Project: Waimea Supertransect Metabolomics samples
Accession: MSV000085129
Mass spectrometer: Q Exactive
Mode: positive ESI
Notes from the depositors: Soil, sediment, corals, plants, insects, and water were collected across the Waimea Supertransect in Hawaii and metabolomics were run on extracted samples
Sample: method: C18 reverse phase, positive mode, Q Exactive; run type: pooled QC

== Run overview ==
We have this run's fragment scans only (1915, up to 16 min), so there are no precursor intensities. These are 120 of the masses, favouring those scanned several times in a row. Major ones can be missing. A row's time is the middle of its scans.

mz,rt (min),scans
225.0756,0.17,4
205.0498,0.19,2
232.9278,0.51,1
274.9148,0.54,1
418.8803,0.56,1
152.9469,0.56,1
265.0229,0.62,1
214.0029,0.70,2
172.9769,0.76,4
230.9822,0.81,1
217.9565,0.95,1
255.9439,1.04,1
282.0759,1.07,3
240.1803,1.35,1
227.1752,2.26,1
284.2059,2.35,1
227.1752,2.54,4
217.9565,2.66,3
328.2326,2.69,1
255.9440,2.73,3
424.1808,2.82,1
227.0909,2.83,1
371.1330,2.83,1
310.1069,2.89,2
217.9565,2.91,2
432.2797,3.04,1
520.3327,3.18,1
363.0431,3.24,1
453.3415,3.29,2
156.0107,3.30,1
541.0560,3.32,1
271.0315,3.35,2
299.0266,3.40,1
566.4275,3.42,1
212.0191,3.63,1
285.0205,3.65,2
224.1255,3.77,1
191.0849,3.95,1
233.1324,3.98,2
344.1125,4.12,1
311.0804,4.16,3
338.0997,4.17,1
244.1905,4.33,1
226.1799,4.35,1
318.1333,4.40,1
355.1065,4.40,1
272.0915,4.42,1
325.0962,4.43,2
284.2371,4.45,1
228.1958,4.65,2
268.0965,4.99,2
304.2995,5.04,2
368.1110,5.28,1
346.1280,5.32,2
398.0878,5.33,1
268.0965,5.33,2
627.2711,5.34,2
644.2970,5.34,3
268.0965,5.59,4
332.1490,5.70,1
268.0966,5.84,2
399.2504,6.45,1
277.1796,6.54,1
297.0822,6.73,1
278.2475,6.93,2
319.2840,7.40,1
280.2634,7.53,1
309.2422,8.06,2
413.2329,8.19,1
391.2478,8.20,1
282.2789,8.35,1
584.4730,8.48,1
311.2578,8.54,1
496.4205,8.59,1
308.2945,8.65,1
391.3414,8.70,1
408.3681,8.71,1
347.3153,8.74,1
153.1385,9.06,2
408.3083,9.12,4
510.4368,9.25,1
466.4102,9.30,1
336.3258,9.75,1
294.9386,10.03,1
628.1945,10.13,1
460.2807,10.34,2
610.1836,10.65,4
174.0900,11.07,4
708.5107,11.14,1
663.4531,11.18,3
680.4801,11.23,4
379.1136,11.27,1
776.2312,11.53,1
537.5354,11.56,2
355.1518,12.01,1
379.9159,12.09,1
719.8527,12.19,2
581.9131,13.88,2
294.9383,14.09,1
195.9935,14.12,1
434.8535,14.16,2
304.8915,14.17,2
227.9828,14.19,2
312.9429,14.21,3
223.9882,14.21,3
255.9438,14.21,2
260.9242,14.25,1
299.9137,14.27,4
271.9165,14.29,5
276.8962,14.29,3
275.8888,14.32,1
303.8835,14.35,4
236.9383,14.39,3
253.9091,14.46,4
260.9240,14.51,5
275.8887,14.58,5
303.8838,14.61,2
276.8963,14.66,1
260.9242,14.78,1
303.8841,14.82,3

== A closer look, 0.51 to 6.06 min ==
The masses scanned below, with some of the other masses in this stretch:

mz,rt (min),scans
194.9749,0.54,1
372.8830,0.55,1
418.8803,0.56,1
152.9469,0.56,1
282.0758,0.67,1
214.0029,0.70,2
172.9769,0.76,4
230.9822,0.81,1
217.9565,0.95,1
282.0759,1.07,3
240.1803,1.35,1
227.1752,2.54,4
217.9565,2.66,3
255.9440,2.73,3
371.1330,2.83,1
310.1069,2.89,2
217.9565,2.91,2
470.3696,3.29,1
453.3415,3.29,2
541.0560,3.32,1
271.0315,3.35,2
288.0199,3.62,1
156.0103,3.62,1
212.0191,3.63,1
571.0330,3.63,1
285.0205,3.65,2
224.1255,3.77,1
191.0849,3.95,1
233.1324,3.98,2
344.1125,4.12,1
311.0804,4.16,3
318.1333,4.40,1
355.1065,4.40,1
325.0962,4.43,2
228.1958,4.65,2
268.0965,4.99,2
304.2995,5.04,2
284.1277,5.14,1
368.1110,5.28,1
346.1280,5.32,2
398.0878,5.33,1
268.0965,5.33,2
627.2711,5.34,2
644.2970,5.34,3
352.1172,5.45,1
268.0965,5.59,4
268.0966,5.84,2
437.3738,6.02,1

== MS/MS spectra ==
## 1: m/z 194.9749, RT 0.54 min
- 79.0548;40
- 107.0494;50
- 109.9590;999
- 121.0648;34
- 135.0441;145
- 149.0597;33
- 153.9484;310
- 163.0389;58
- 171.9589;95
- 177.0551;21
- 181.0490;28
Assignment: Reads as inorganic or metal-containing ion.

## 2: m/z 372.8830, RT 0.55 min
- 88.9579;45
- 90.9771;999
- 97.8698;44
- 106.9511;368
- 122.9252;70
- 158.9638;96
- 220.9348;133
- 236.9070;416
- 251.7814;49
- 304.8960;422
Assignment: Reads as inorganic or metal-containing ion.

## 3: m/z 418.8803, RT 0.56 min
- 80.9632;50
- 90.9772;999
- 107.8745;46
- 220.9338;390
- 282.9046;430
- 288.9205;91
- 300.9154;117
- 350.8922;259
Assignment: Reads as inorganic or metal-containing ion.

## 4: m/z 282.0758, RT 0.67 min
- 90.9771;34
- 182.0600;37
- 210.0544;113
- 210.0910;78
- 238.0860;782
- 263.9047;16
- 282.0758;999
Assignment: Ion C16H12NO4+, likely [M+H]+ of C16H11NO4; structure open.
Peak assignments: 182.0600 C12H8NO+; 210.0910 C14H12NO+; 238.0860 C15H12NO2+; 282.0758 C16H12NO4+ precursor

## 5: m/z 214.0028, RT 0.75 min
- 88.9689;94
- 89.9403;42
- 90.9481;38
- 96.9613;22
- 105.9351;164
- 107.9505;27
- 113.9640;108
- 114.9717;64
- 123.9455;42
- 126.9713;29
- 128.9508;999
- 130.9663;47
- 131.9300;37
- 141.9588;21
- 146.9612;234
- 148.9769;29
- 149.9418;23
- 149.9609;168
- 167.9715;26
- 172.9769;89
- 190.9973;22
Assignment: Reads as inorganic or metal-containing ion.

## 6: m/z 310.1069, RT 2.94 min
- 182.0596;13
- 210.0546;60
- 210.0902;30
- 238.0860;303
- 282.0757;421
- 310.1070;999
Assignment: Tentative composition C18H16NO4+.
Peak assignments: 210.0546 C13H8NO2+; 238.0860 C15H12NO2+; 282.0757 C16H12NO4+; 310.1070 C18H16NO4+ precursor

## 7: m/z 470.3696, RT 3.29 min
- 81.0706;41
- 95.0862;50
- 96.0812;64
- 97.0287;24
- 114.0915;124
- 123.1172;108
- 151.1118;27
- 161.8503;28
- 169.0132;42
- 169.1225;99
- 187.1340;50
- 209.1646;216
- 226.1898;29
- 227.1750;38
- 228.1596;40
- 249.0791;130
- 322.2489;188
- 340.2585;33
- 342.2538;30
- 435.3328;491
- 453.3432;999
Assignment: [M+NH4]+ of C24H44N4O4; best candidate, uncertain: O=C1CCCCCNC(=O)CCCCCNC(=O)CCCCCNC(=O)CCCCCN1.
Peak assignments: 81.0706 C6H9+; 95.0862 C7H11+; 96.0812 C6H10N+; 114.0915 C6H12NO+; 123.1172 C9H15+; 169.1225 C10H17O2+; 187.1340 C10H19O3+; 209.1646 C12H21N2O+; 228.1596 C12H22NO3+; 322.2489 C18H32N3O2+; 435.3328 C24H43N4O3+; 453.3432 C24H45N4O4+
Candidates for C24H44N4O4 [M+NH4]+, with the chance of each: O=C1CCCCCNC(=O)CCCCCNC(=O)CCCCCNC(=O)CCCCCN1, p=61%; other, p=39%

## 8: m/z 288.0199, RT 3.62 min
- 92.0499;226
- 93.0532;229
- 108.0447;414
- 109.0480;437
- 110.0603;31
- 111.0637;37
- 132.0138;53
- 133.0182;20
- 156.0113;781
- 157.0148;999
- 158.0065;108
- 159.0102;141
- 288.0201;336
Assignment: The ion is C10H11ClN3O3S+.
Peak assignments: 92.0499 C6H6N+; 108.0447 C6H6NO+; 156.0113 C6H6NO2S+; 159.0102 C4H5N3O2S+•; 288.0201 C10H11ClN3O3S+ precursor

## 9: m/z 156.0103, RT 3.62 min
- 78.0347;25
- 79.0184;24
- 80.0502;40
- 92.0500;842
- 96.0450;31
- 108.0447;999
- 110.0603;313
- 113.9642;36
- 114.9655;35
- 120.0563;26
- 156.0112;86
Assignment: [M+H-H2O]+ of C6H7NO3S, probably Sulfanilic acid, Nc1ccc(S(=O)(=O)O)cc1.
Peak assignments: 80.0502 C5H6N+; 92.0500 C6H6N+ (piece *c1ccc(N)cc1); 108.0447 C6H6NO+; 156.0112 C6H6NO2S+ precursor
Candidates for C6H7NO3S [M+H-H2O]+, with the chance of each: Sulfanilic acid, Nc1ccc(S(=O)(=O)O)cc1, p=85%; other, p=15%

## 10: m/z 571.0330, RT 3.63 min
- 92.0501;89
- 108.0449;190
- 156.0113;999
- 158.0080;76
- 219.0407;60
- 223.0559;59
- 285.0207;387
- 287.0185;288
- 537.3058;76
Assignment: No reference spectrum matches. No formula scored well.

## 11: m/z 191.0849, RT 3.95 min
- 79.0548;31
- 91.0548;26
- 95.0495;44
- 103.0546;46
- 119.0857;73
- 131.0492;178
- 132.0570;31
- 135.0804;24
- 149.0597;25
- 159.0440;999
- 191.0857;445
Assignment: The ion is C15H11+. Possibly formed in the source.

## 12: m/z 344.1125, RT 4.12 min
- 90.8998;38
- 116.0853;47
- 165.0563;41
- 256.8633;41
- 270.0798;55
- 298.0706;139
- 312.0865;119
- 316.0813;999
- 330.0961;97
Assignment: Ion C18H18NO6+, likely [M+H]+ of C18H17NO6; structure open.
Peak assignments: 298.0706 C16H12NO5+; 312.0865 C17H14NO5+; 316.0813 C16H14NO6+

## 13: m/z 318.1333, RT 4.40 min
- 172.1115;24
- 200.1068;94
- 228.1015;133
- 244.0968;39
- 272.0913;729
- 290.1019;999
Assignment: Ion C17H20NO5+, likely [M+H]+ of C17H19NO5; structure open.
Peak assignments: 200.1068 C13H14NO+; 228.1015 C14H14NO2+; 290.1019 C15H16NO5+

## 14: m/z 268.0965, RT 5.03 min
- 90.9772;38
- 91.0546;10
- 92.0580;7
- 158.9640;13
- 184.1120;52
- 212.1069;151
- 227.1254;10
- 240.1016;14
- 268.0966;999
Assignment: The ion is C16H14NO3+.
Peak assignments: 91.0546 C7H7+; 184.1120 C13H14N+; 212.1069 C14H14NO+; 240.1016 C15H14NO2+; 268.0966 C16H14NO3+ precursor

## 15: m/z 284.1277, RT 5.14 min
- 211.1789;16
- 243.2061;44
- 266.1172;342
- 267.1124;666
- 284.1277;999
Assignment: Tentative composition C17H18NO3+.

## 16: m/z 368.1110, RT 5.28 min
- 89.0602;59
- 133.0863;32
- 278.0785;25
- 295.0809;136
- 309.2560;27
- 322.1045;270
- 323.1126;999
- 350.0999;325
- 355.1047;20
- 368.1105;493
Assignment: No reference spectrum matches. No formula scored well.

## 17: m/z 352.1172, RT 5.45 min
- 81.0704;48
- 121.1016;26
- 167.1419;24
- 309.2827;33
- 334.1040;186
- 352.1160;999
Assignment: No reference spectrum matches. No formula scored well.

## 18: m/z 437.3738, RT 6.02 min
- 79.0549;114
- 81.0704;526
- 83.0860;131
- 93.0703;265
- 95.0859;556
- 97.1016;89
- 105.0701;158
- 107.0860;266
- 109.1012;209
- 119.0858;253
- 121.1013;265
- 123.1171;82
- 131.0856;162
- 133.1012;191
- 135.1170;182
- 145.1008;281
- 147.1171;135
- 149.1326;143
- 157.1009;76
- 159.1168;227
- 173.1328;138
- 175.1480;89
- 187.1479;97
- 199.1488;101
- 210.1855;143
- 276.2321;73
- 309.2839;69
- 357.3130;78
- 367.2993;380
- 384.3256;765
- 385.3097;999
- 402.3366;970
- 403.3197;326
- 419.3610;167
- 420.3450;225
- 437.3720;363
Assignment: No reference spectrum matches. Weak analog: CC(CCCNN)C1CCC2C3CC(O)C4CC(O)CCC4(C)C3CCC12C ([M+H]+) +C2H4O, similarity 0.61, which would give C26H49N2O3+. Tentative formulas, best first: C26H49N2O3+, score 0.92. If right, neutral C26H48N2O3, [M+H]+. Assuming C26H49N2O3+: fragment formulas: 402.3366 C26H44NO2+, 384.3256 C26H42NO+, 357.3130 C20H41N2O3+, 276.2321 C18H30NO+, 210.1855 C13H24NO+, 199.1488 C15H19+, 187.1479 C14H19+, 175.1480 C13H19+, 173.1328 C13H17+, 159.1168 C12H15+, 157.1009 C12H13+, 149.1326 C11H17+, 147.1171 C11H15+, 145.1008 C11H13+, 135.1170 C10H15+, 133.1012 C10H13+, 131.0856 C10H11+, 123.1171 C9H15+, 121.1013 C9H13+, 119.0858 C9H11+, 109.1012 C8H13+, 107.0860 C8H11+, 105.0701 C8H9+, 97.1016 C7H13+, 95.0859 C7H11+, 93.0703 C7H9+, 83.0860 C6H11+, 81.0704 C6H9+, 79.0549 C6H7+.

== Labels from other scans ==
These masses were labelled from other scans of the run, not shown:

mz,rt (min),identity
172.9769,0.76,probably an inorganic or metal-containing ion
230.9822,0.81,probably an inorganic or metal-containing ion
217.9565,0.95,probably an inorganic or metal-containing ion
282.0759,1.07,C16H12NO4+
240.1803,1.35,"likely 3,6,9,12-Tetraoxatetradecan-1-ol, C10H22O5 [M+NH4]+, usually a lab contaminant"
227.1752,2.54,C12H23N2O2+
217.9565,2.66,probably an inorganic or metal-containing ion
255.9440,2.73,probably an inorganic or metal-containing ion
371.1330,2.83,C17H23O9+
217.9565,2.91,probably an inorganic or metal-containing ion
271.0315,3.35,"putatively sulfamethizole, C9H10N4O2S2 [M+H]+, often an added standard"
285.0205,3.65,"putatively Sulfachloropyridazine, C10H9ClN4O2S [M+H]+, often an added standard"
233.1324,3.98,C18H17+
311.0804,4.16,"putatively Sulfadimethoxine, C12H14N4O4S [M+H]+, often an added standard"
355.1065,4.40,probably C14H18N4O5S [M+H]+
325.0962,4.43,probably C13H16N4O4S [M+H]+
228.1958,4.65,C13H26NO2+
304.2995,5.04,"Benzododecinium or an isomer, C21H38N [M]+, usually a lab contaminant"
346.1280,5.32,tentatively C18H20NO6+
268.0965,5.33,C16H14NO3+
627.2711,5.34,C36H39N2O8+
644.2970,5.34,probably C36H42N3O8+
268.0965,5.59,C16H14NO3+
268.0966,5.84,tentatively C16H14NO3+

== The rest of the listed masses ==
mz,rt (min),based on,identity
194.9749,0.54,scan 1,probably an inorganic or metal-containing ion
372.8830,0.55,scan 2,probably an inorganic or metal-containing ion
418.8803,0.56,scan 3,probably an inorganic or metal-containing ion
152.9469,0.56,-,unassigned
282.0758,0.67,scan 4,probably C16H11NO4 [M+H]+
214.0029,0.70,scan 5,probably an inorganic or metal-containing ion
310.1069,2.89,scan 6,tentatively C18H16NO4+
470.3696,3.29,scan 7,"tentatively O=C1CCCCCNC(=O)CCCCCNC(=O)CCCCCNC(=O)CCCCCN1, C24H44N4O4 [M+NH4]+, usually a lab contaminant"
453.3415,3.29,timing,"probably [M+H]+ of the molecule that gives 470.3696 (tentatively O=C1CCCCCNC(=O)CCCCCNC(=O)CCCCCNC(=O)CCCCCN1), usually a lab contaminant"
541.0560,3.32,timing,"probably [2M+H]+ of the molecule that gives 271.0315 (putatively sulfamethizole), often an added standard"
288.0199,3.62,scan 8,C10H11ClN3O3S+
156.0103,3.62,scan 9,"likely Sulfanilic acid, C6H7NO3S [M+H-H2O]+, usually a lab contaminant"
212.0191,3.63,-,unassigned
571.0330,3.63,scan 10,unassigned
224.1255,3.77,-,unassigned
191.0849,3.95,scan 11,probably C15H11+
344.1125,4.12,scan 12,probably C18H17NO6 [M+H]+
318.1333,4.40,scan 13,probably C17H19NO5 [M+H]+
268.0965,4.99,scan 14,C16H14NO3+
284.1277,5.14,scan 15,tentatively C17H18NO3+
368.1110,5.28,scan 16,unassigned
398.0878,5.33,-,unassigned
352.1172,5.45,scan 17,unassigned
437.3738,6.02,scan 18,unassigned

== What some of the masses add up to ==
- At 3.29 min, 2 masses probably come from one molecule, tentatively O=C1CCCCCNC(=O)CCCCCNC(=O)CCCCCNC(=O)CCCCCN1 (C24H44N4O4), usually a lab contaminant: 470.3696 [M+NH4]+ and 453.3415 [M+H]+.
- At 3.35 min, 2 masses probably come from one molecule, putatively sulfamethizole (C9H10N4O2S2), often an added standard: 271.0315 [M+H]+ and 541.0560 [2M+H]+.